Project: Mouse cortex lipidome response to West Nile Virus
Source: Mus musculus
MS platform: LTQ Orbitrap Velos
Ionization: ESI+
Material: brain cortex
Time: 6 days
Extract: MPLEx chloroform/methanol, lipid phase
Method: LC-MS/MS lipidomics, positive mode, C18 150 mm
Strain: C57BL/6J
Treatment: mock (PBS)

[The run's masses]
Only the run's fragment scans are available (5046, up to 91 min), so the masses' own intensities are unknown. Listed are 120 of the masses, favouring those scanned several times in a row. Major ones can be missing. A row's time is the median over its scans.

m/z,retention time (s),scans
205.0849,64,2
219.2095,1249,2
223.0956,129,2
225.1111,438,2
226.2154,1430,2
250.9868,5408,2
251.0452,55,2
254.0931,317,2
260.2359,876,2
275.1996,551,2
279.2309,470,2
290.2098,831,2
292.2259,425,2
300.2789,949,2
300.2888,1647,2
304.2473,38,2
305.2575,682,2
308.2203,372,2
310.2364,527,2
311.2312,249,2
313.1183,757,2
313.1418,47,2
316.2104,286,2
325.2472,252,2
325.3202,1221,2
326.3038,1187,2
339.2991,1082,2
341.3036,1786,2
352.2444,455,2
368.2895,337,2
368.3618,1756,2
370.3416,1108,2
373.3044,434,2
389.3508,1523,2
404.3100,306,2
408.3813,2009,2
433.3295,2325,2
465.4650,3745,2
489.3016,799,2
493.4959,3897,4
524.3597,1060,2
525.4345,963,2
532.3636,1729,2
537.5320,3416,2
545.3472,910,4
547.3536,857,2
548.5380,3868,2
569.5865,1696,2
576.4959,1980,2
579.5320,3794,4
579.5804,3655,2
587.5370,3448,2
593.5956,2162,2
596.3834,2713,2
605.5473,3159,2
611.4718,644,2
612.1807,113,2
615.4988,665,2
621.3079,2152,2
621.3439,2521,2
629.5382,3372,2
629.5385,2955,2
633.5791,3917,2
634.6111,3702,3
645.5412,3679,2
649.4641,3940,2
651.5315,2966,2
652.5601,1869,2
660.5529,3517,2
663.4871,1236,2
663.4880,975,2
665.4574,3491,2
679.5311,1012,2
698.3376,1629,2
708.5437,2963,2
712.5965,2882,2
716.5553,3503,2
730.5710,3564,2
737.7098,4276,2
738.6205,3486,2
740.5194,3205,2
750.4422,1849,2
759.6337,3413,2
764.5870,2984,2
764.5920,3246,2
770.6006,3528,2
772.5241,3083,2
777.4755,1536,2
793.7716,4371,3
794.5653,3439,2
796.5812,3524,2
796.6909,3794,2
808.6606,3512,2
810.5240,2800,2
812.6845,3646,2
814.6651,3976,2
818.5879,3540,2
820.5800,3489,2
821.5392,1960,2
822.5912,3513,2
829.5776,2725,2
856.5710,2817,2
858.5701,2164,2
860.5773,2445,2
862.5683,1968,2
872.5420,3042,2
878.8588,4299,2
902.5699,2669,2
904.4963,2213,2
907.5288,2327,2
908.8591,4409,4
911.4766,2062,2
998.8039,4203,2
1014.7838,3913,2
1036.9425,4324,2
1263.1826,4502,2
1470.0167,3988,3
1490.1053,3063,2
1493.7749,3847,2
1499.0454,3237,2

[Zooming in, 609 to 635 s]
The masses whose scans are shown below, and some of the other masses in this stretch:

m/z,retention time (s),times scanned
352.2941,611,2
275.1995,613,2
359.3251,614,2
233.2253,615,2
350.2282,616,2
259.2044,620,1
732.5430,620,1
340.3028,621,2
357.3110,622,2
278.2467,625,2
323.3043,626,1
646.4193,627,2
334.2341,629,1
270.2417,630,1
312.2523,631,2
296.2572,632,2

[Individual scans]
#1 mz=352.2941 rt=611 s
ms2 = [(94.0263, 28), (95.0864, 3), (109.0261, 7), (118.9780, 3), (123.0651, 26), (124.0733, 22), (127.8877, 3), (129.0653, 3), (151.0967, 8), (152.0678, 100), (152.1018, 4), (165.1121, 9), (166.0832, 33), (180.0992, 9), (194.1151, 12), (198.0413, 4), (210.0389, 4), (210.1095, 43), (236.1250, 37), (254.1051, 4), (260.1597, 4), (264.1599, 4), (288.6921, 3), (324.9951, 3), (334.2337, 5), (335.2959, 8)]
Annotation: Fragments with one fitting formula: 123.0651 C4H11O4+.

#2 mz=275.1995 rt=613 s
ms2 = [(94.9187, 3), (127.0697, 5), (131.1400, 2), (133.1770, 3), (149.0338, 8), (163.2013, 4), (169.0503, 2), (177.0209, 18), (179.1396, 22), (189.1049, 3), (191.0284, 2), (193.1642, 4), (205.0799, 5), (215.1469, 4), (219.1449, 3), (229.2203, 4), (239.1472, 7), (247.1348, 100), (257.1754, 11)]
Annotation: The ion is C18H27O2+. This scan alone may not settle the call. Some main peaks are unassigned, so the spectrum may be mixed.

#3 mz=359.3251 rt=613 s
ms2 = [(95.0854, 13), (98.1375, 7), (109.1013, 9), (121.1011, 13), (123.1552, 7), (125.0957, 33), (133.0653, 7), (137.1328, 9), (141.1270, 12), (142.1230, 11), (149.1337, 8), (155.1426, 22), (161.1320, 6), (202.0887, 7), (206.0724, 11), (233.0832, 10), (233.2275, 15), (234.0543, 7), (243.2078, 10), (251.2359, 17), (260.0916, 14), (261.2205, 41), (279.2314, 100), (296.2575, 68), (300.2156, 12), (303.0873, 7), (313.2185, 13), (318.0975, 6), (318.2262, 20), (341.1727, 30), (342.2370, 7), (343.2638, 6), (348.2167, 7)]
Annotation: Fragments with one fitting formula: 155.1426 C10H19O+, 142.1230 C8H16NO+, 141.1270 C9H17O+, 137.1328 C10H17+, 125.0957 C8H13O+, 121.1011 C9H13+, 109.1013 C8H13+, 95.0854 C7H11+. Tentative formulas, best first: C20H43N2O3+, score 0.13.

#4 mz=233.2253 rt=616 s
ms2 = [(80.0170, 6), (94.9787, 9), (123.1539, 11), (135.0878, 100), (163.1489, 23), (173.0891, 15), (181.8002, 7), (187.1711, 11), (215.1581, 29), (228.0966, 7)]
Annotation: The ion is C17H29+. This scan alone may not settle the call. Some main peaks are unassigned, so the spectrum may be mixed.

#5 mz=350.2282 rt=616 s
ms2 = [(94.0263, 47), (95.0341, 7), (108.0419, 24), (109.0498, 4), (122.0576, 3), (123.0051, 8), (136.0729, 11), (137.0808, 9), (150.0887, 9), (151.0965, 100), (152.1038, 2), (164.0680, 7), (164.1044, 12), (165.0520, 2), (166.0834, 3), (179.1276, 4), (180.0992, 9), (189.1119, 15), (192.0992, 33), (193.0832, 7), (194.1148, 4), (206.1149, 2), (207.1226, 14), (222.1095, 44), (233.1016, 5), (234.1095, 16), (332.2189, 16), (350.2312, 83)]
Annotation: Likely formula C18H33NO4 ([M+Na]+, ion C18H33NNaO4+).
Fragment ions: 94.0263 = C3H5NNaO+ | 95.0341 = C2H7O4+ | 108.0419 = C4H7NNaO+ | 123.0051 = C4H4NaO3+ | 136.0729 = C6H11NNaO+ | 137.0808 = C5H13O4+ | 150.0887 = C7H13NNaO+ | 151.0965 = C6H15O4+ | 164.0680 = C7H11NNaO2+ | 164.1044 = C8H15NNaO+ | 179.1276 = C8H19O4+ | 180.0992 = C8H15NNaO2+ | 189.1119 = C9H17O4+ | 192.0992 = C9H15NNaO2+ | 193.0832 = C9H14NaO3+ | 222.1095 = C10H17NNaO3+ | 234.1095 = C11H17NNaO3+ | 332.2189 = C18H31NNaO3+ (H2O lost) | 350.2312 = precursor

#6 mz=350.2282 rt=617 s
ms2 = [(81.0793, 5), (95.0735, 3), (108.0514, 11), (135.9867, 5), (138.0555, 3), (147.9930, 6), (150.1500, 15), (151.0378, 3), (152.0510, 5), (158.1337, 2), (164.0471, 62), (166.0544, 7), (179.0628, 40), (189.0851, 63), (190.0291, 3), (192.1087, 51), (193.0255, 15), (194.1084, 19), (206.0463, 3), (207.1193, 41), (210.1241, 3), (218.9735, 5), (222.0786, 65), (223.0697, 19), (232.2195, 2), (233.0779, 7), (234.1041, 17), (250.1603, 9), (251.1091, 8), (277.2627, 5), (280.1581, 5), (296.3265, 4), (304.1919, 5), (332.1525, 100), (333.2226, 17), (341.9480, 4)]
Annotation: Ion formula probably C18H33NNaO4+. This scan alone may not settle the call. Some main peaks are unassigned, so the spectrum may be mixed.

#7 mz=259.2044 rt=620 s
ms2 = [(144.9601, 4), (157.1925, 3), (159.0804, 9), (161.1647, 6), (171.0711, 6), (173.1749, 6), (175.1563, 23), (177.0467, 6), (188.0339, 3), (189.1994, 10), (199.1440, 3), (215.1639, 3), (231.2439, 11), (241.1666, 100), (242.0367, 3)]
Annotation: Ion formula probably C18H27O+. Another ion of the same compound would help confirm this. Some main peaks are unassigned, so the spectrum may be mixed.

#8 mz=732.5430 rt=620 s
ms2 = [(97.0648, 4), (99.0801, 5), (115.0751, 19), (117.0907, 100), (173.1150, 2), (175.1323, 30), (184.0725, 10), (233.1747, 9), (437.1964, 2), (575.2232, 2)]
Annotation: Likely PPG (12), CC(O)COC(C)COC(C)COC(C)COC(C)COC(C)COC(C)COC(C)COC(C)COC(C)COC(C)COC(C)CO (C36H74O13, [M+NH4]+). Class: Organooxygen compounds.
Fragment ions: 97.0648 = C6H9O+ | 99.0801 = C6H11O+ | 115.0751 = C6H11O2+ | 117.0907 = C6H13O2+ | 175.1323 = C9H19O3+ | 233.1747 = C12H25O4+
Possible structures for C36H74O13 [M+NH4]+ (probability): 87% PPG (12), CC(O)COC(C)COC(C)COC(C)COC(C)COC(C)COC(C)COC(C)COC(C)COC(C)COC(C)COC(C)CO | 13% something else

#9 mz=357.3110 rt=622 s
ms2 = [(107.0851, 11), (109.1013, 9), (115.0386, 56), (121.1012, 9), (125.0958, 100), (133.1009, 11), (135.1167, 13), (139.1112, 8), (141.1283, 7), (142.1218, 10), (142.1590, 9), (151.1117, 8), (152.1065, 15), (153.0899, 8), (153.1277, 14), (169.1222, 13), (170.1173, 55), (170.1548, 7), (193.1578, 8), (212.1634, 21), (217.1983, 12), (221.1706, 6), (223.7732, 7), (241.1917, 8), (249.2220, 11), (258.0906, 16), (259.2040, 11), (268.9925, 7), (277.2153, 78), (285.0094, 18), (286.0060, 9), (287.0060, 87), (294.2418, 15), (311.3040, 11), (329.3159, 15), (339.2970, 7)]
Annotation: Fragments with one fitting formula: 170.1173 C9H16NO2+, 169.1222 C10H17O2+, 153.1277 C10H17O+, 151.1117 C10H15O+, 142.1590 C9H20N+, 135.1167 C10H15+, 133.1009 C10H13+, 125.0958 C8H13O+, 121.1012 C9H13+, 115.0386 C5H7O3+, 109.1013 C8H13+, 107.0851 C8H11+.

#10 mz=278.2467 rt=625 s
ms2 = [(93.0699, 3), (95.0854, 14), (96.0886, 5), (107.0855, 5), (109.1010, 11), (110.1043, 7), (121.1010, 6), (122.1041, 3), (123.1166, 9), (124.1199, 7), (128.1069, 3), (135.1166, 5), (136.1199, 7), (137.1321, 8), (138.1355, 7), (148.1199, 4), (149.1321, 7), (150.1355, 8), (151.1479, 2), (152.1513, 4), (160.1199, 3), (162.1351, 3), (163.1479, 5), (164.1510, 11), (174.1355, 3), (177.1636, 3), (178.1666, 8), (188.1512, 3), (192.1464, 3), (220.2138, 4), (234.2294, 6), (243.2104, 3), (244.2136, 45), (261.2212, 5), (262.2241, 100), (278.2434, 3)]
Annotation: The ion is C18H32NO+. This scan alone may not settle the call. Some main peaks are unassigned, so the spectrum may be mixed.

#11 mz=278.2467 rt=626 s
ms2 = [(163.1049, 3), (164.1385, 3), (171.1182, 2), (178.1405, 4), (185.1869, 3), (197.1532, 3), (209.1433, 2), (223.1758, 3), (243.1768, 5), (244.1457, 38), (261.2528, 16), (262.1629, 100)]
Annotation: The ion is C18H32NO+. This scan alone may not settle the call. Some main peaks are unassigned, so the spectrum may be mixed.

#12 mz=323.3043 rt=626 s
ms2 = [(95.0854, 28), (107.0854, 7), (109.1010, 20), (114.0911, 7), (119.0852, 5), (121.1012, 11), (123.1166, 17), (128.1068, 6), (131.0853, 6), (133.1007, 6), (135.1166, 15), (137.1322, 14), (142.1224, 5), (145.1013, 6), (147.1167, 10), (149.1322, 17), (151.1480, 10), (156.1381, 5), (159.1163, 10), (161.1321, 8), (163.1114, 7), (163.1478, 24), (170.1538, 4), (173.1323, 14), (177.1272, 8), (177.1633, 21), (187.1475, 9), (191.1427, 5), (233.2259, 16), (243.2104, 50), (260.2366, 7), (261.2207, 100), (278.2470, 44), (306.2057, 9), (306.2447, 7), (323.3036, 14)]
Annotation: Precursor loses C2H7N to 278.2470. Fragments with one fitting formula: 163.1478 C12H19+, 156.1381 C9H18NO+, 151.1480 C11H19+, 149.1322 C11H17+, 142.1224 C8H16NO+, 137.1322 C10H17+, 135.1166 C10H15+, 128.1068 C7H14NO+, 123.1166 C9H15+, 121.1012 C9H13+, 119.0852 C9H11+, 114.0911 C6H12NO+, 109.1010 C8H13+, 107.0854 C8H11+, 95.0854 C7H11+. Tentative formulas, best first: C20H39N2O+, score 0.20.

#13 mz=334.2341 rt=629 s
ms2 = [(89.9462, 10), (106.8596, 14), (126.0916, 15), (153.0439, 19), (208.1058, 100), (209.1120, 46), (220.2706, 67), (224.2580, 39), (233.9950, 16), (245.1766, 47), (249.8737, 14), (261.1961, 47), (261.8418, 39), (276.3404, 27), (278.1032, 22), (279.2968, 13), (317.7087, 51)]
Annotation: The ion is C18H33NNaO3+. Another ion of the same compound would help confirm this.

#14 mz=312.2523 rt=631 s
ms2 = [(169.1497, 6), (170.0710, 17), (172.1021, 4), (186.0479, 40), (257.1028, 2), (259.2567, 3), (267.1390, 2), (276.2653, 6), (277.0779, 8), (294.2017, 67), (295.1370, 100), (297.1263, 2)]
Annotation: The ion is C18H34NO3+. This scan alone may not settle the call. Some main peaks are unassigned, so the spectrum may be mixed.

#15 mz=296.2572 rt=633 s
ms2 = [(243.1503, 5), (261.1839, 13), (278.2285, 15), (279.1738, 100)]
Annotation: The ion is C18H34NO2+. This scan alone may not settle the call. Some main peaks are unassigned, so the spectrum may be mixed.

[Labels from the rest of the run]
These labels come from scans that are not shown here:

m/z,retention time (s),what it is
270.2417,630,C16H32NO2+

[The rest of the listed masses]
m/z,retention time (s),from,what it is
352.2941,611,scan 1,no label
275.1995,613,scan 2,probably C18H27O2+ (the spectrum may be mixed)
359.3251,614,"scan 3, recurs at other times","no label (perhaps background, or a peak's tail)"
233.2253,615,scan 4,probably C17H29+ (the spectrum may be mixed)
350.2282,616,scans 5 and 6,probably C18H33NO4 [M+Na]+
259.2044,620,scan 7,tentatively C18H27O+ (the spectrum may be mixed)
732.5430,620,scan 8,"likely PPG (12), C36H74O13 [M+NH4]+, usually a lab contaminant"
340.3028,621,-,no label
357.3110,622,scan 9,no label
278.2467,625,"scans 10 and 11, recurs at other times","probably C18H32NO+ (the spectrum may be mixed) (perhaps background, or a peak's tail)"
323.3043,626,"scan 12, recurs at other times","no label (perhaps background, or a peak's tail)"
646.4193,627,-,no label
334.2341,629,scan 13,probably C18H33NNaO3+
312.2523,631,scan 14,probably C18H34NO3+ (the spectrum may be mixed)
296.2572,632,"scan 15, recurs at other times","probably C18H34NO2+ (the spectrum may be mixed) (perhaps background, or a peak's tail)"